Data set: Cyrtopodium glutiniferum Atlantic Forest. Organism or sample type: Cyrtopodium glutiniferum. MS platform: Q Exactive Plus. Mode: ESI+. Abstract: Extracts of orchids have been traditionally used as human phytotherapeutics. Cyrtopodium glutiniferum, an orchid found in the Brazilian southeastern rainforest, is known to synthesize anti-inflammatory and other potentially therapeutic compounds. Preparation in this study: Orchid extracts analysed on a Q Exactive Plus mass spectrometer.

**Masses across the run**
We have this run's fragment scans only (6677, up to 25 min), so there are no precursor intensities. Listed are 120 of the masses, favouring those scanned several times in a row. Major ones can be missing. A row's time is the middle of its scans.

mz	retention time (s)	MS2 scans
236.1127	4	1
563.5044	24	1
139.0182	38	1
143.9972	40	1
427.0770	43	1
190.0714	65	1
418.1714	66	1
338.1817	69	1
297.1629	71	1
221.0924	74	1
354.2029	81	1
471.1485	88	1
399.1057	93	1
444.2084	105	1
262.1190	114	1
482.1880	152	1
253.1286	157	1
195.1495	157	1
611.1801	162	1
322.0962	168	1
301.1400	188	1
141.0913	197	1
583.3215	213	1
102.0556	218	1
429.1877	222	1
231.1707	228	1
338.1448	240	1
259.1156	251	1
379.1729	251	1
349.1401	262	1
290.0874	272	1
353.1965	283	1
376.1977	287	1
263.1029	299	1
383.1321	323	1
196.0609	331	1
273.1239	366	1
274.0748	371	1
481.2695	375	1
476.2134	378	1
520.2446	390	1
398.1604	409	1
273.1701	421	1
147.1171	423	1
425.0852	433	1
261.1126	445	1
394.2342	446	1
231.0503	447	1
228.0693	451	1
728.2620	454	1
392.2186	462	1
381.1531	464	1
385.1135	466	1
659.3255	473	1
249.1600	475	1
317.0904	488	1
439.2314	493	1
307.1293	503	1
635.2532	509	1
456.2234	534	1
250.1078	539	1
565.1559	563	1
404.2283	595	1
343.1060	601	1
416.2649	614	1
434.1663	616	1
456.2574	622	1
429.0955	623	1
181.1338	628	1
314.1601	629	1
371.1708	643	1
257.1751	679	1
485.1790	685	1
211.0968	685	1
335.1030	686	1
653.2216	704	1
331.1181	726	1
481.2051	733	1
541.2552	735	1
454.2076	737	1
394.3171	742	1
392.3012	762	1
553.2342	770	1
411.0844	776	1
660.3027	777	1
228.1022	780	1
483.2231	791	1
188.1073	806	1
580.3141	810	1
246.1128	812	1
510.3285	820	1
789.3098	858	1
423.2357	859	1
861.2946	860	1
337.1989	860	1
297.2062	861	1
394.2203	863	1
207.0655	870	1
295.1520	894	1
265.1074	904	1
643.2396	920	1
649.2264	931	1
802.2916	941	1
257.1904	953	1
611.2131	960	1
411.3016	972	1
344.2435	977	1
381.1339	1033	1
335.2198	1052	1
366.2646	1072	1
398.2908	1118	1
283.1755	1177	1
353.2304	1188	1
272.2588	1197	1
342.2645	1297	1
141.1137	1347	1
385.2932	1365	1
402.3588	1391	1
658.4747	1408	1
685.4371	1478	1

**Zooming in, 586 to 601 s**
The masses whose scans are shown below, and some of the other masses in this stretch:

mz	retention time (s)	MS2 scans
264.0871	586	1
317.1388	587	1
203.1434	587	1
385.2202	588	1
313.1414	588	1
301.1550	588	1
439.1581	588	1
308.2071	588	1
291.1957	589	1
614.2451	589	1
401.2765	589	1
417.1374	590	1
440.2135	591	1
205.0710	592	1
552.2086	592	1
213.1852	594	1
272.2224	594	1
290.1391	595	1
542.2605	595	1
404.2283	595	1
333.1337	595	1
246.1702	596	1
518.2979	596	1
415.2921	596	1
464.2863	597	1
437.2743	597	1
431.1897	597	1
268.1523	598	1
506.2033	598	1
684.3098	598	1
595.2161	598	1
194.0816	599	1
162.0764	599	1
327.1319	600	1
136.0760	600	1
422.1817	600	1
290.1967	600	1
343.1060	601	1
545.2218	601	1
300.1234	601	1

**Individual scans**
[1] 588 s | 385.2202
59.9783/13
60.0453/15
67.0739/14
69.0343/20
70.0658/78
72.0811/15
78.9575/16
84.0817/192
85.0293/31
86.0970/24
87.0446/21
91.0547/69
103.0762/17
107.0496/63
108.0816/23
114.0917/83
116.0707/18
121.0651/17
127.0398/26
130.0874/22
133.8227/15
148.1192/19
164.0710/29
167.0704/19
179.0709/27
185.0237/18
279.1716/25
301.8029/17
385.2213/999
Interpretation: Fragments with one fitting formula: 130.0874 C6H12NO2+, 127.0398 C6H7O3+, 121.0651 C8H9O+, 116.0707 C5H10NO2+, 114.0917 C6H12NO+, 108.0816 C7H10N+, 107.0496 C7H7O+, 103.0762 C5H11O2+, 91.0547 C7H7+, 87.0446 C4H7O2+, 86.0970 C5H12N+, 85.0293 C4H5O2+, 84.0817 C5H10N+, 72.0811 C4H10N+, 70.0658 C4H8N+, 69.0343 C4H5O+.

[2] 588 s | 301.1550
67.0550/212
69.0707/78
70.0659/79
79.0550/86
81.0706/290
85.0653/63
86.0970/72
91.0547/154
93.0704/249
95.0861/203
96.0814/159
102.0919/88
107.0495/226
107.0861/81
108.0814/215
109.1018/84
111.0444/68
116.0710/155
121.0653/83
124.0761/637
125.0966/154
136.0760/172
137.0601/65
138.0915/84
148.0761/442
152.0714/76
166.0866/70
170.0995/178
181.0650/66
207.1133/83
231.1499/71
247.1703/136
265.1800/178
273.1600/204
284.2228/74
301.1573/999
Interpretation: Ion C17H21N2O3+, likely [M+H]+ of C17H20N2O3; structure open. This scan alone may not settle the call.
Peak formulas, by exact mass:
301.1573: C17H21N2O3+ precursor
231.1499: C14H19N2O+ (loss of C3H2O2)
207.1133: C11H15N2O2+ (loss of C6H6O)
181.0650: C13H9O+
166.0866: C9H12NO2+
152.0714: C8H10NO2+
148.0761: C9H10NO+
138.0915: C8H12NO+
137.0601: C8H9O2+
136.0760: C8H10NO+
125.0966: C8H13O+
124.0761: C7H10NO+
121.0653: C8H9O+
116.0710: C5H10NO2+
111.0444: C6H7O2+
109.1018: C8H13+
108.0814: C7H10N+
107.0861: C8H11+
107.0495: C7H7O+
102.0919: C5H12NO+
96.0814: C6H10N+
95.0861: C7H11+
93.0704: C7H9+
91.0547: C7H7+
86.0970: C5H12N+
85.0653: C5H9O+
81.0706: C6H9+
79.0550: C6H7+
70.0659: C4H8N+
69.0707: C5H9+
67.0550: C5H7+

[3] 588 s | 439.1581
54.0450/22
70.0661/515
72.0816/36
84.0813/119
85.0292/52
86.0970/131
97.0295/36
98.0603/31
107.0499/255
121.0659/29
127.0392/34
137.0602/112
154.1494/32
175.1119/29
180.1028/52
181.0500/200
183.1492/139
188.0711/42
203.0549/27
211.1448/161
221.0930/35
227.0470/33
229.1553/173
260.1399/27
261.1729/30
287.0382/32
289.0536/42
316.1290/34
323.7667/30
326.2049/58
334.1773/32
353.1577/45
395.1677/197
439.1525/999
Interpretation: Fragments with one fitting formula: 127.0392 C6H7O3+, 121.0659 C8H9O+, 107.0499 C7H7O+, 98.0603 C5H8NO+, 86.0970 C5H12N+, 85.0292 C4H5O2+, 84.0813 C5H10N+, 72.0816 C4H10N+.

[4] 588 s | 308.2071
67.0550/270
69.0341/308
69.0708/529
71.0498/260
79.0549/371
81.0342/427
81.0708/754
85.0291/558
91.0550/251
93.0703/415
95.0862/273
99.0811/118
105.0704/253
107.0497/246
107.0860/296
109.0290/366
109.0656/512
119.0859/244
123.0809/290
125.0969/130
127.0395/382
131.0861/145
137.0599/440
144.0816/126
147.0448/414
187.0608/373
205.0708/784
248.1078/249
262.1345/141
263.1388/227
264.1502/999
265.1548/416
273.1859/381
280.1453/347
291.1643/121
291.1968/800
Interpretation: Fragments with one fitting formula: 107.0860 C8H11+, 107.0497 C7H7O+, 105.0704 C8H9+, 99.0811 C6H11O+, 95.0862 C7H11+, 93.0703 C7H9+, 91.0550 C7H7+, 85.0291 C4H5O2+, 81.0708 C6H9+, 81.0342 C5H5O+, 79.0549 C6H7+, 71.0498 C4H7O+, 69.0708 C5H9+, 69.0341 C4H5O+, 67.0550 C5H7+.

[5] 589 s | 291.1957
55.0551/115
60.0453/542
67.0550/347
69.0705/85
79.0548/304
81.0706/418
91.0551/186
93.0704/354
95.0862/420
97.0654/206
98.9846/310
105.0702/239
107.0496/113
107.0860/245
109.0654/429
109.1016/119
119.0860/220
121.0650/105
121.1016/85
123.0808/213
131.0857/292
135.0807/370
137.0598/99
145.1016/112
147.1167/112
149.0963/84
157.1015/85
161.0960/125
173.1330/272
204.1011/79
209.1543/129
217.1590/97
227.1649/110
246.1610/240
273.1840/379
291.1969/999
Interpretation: Fragments with one fitting formula: 173.1330 C13H17+, 145.1016 C11H13+, 135.0807 C9H11O+, 123.0808 C8H11O+, 121.1016 C9H13+, 121.0650 C8H9O+, 119.0860 C9H11+, 109.1016 C8H13+, 109.0654 C7H9O+, 107.0860 C8H11+, 107.0496 C7H7O+, 105.0702 C8H9+, 97.0654 C6H9O+, 95.0862 C7H11+, 93.0704 C7H9+, 91.0551 C7H7+, 81.0706 C6H9+, 79.0548 C6H7+, 69.0705 C5H9+, 67.0550 C5H7+.

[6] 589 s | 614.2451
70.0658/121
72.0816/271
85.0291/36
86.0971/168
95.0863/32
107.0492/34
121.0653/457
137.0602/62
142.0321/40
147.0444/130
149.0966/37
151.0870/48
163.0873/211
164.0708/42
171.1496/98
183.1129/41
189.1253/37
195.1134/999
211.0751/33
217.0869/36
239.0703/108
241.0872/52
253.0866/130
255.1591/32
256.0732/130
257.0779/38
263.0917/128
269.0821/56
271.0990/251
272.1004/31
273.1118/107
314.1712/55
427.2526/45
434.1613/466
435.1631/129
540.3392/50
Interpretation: The ion is C28H40NO14+. This scan alone may not settle the call.

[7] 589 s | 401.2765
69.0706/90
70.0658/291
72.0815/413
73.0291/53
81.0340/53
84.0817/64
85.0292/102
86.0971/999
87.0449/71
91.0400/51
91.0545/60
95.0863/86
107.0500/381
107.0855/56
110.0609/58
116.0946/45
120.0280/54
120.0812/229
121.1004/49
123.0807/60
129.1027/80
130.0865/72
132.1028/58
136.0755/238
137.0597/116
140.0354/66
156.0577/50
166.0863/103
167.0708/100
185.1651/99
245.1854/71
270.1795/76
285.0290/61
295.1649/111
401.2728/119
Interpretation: Tentative formulas, best first: C19H37N4O5+, score 0.35. Fragments with one fitting formula: 140.0354 C6H6NO3+, 132.1028 C6H14NO2+, 130.0865 C6H12NO2+, 129.1027 C6H13N2O+, 123.0807 C8H11O+, 120.0812 C8H10N+, 110.0609 C6H8NO+, 107.0500 C7H7O+, 95.0863 C7H11+, 91.0545 C7H7+, 91.0400 C3H7O3+, 87.0449 C4H7O2+, 86.0971 C5H12N+, 85.0292 C4H5O2+, 84.0817 C5H10N+, 81.0340 C5H5O+, 73.0291 C3H5O2+, 72.0815 C4H10N+, 70.0658 C4H8N+, 69.0706 C5H9+.

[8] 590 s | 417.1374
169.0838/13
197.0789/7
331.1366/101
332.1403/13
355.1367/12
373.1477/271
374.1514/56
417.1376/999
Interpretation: Ion C16H26NaO11+, likely [M+Na]+ of C16H26O11; structure open.

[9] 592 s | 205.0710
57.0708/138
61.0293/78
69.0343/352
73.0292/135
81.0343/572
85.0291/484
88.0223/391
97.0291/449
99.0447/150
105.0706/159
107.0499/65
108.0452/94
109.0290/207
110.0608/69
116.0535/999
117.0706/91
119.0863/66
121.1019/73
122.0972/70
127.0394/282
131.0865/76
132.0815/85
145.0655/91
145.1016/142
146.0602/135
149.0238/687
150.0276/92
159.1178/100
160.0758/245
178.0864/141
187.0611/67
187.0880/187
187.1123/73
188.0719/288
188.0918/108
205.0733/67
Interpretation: The ion is C8H13O6+.

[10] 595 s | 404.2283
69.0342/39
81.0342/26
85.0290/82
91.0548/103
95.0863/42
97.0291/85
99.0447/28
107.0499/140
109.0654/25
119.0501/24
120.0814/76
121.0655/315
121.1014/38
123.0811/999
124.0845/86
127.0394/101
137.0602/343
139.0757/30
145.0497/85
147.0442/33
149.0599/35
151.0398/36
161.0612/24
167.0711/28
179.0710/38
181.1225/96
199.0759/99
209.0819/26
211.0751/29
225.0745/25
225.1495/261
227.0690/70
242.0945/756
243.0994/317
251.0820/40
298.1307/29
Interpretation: Fragments with one fitting formula: 127.0394 C6H7O3+, 123.0811 C8H11O+, 121.0655 C8H9O+, 120.0814 C8H10N+, 107.0499 C7H7O+, 97.0291 C5H5O2+, 91.0548 C7H7+, 85.0290 C4H5O2+.

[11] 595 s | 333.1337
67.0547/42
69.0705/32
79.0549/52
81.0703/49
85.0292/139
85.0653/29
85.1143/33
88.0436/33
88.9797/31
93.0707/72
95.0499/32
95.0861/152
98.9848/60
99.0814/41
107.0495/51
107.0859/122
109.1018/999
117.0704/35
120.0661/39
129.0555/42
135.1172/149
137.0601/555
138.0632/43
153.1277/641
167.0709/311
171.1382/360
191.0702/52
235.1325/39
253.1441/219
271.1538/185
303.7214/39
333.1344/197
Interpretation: Ion C18H21O6+, likely [M+H]+ of C18H20O6; structure open.
Peak formulas, by exact mass:
333.1344: C18H21O6+ precursor
167.0709: C9H11O3+
153.1277: C10H17O+
137.0601: C8H9O2+
135.1172: C10H15+
129.0555: C6H9O3+
109.1018: C8H13+
107.0859: C8H11+
107.0495: C7H7O+
99.0814: C6H11O+
95.0861: C7H11+
93.0707: C7H9+
85.0292: C4H5O2+
81.0703: C6H9+
79.0549: C6H7+
67.0547: C5H7+

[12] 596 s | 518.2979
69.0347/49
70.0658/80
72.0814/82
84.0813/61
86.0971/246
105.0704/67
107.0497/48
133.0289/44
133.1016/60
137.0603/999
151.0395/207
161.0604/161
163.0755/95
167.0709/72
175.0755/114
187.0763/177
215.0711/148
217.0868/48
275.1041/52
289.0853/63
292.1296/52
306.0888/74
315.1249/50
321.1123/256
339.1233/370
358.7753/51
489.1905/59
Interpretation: Ion C26H40N5O6+, likely [M+H]+ of C26H39N5O6; structure open. This scan alone may not settle the call.
Peak formulas, by exact mass:
315.1249: C18H19O5+
275.1041: C14H15N2O4+
217.0868: C13H13O3+
215.0711: C13H11O3+
187.0763: C12H11O2+
175.0755: C11H11O2+
167.0709: C9H11O3+
163.0755: C10H11O2+
161.0604: C10H9O2+
151.0395: C8H7O3+
137.0603: C8H9O2+
133.1016: C10H13+
133.0289: C8H5O2+
107.0497: C7H7O+
105.0704: C8H9+
86.0971: C5H12N+
84.0813: C5H10N+
72.0814: C4H10N+
70.0658: C4H8N+
69.0347: C4H5O+

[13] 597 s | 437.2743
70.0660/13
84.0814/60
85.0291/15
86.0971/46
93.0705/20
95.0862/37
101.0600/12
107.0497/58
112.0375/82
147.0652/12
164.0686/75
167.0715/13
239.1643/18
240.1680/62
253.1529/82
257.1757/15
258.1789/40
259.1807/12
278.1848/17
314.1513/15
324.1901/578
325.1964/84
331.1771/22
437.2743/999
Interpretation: The ion is C20H38N4NaO5+. Another ion of the same compound would help confirm this.

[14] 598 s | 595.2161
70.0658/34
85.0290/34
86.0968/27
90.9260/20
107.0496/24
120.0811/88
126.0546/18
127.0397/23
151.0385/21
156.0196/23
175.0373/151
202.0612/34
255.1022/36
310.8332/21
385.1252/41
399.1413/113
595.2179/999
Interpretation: Fragments with one fitting formula: 127.0397 C6H7O3+, 120.0811 C8H10N+, 107.0496 C7H7O+, 86.0968 C5H12N+, 85.0290 C4H5O2+, 70.0658 C4H8N+.

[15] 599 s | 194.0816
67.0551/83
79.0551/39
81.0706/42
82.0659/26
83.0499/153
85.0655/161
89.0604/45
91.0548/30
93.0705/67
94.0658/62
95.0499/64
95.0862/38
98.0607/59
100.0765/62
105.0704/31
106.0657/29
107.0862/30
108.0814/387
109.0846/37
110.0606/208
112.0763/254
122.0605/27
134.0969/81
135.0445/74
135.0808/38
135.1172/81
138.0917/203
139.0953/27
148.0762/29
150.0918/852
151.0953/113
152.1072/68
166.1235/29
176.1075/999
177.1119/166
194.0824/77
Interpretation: Tentative composition C10H12NO3+.
Peak formulas, by exact mass:
194.0824: C10H12NO3+ precursor
150.0918: C9H12NO+ (loss of CO2)
138.0917: C8H12NO+ (loss of C2O2)
135.0445: C8H7O2+ (loss of C2H5NO)
112.0763: C6H10NO+ (loss of C4H2O2)
110.0606: C6H8NO+ (loss of C4H4O2)
108.0814: C7H10N+ (loss of C3H2O3)
98.0607: C5H8NO+ (loss of C5H4O2)
95.0499: C6H7O+ (loss of C4H5NO2)
94.0658: C6H8N+
93.0705: C7H9+
89.0604: C4H9O2+
85.0655: C5H9O+
83.0499: C5H7O+
81.0706: C6H9+
67.0551: C5H7+

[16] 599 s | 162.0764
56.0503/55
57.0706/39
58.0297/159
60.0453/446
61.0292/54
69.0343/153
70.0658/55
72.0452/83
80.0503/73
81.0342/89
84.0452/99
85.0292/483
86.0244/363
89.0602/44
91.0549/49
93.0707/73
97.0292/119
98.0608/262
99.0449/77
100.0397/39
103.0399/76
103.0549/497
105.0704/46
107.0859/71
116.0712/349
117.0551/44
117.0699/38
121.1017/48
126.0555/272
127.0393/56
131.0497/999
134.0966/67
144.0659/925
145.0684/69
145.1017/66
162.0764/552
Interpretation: The ion is C6H12NO4+.
Peak formulas, by exact mass:
162.0764: C6H12NO4+ precursor
144.0659: C6H10NO3+ (loss of H2O)
127.0393: C6H7O3+ (loss of H2O + NH3)
126.0555: C6H8NO2+ (loss of 2 H2O)
117.0551: C5H9O3+ (loss of CH3NO)
116.0712: C5H10NO2+ (loss of CH2O2)
103.0399: C4H7O3+ (loss of C2H5NO)
99.0449: C5H7O2+ (loss of CH5NO2)
98.0608: C5H8NO+ (loss of CH2O2 + H2O)
97.0292: C5H5O2+
89.0602: C4H9O2+ (loss of C2H3NO2)
86.0244: C3H4NO2+ (loss of C3H8O2)
85.0292: C4H5O2+ (loss of C2H7NO2)
84.0452: C4H6NO+ (loss of C2H6O3)
81.0342: C5H5O+
80.0503: C5H6N+
72.0452: C3H6NO+ (loss of C3H6O3)
70.0658: C4H8N+ (loss of C2H4O4)
69.0343: C4H5O+ (loss of C2H7NO3)
61.0292: C2H5O2+
60.0453: C2H6NO+
58.0297: C2H4NO+
56.0503: C3H6N+
Possible structures (probability):
2-amino-3,4,5,6-tetrahydroxyhexanal, NC(C=O)C(O)C(O)C(O)CO as [M+H-H2O]+ (11%)
Glucosamine, NC1C(O)OC(CO)C(O)C1O as [M+H-H2O]+ (5%)
3-amino-2,3-dideoxy-scyllo-inosose, NC1CC(=O)C(O)C(O)C1O as [M+H]+ (3%)
other (81%)

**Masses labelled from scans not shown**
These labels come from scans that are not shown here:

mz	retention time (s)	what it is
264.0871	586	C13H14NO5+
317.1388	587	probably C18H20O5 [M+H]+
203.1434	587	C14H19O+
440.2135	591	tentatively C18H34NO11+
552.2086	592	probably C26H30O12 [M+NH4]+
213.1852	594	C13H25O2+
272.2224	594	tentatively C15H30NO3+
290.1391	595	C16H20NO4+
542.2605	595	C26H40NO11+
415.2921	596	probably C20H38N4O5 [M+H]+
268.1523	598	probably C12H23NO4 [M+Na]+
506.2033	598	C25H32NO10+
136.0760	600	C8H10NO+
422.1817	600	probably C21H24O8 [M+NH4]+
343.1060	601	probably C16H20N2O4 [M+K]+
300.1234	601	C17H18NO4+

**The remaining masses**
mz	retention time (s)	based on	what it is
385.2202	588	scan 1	unlabelled
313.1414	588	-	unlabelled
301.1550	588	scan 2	probably C17H20N2O3 [M+H]+
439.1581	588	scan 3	unlabelled
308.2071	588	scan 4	unlabelled
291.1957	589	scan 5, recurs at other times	unlabelled (perhaps background, or a peak's tail)
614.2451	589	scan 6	probably C28H40NO14+
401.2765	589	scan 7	unlabelled
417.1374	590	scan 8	probably C16H26O11 [M+Na]+
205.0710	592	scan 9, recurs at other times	probably C8H13O6+ (perhaps background, or a peak's tail)
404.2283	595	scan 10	unlabelled
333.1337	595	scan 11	probably C18H20O6 [M+H]+
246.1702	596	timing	probably [M+H]+ of the molecule that gives 268.1523 (C12H23NO4)
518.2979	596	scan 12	probably C26H39N5O6 [M+H]+
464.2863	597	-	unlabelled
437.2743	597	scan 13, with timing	probably [M+Na]+ of the molecule that gives 415.2921 (C20H38N4O5)
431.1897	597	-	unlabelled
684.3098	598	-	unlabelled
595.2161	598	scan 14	unlabelled
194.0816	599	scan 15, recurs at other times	tentatively C10H12NO3+ (perhaps background, or a peak's tail)
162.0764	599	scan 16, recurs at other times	C6H12NO4+ (perhaps background, or a peak's tail)
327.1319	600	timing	probably [M+Na]+ of the molecule that gives 343.1060 (C16H20N2O4)
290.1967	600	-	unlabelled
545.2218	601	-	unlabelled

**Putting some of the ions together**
- At 596 s, 2 masses probably come from one molecule, C20H38N4O5: 415.2921 [M+H]+ and 437.2743 [M+Na]+.
- At 598 s, 2 masses probably come from one molecule, C12H23NO4: 268.1523 [M+Na]+ and 246.1702 [M+H]+.
- At 601 s, 2 masses probably come from one molecule, C16H20N2O4: 343.1060 [M+K]+ and 327.1319 [M+Na]+.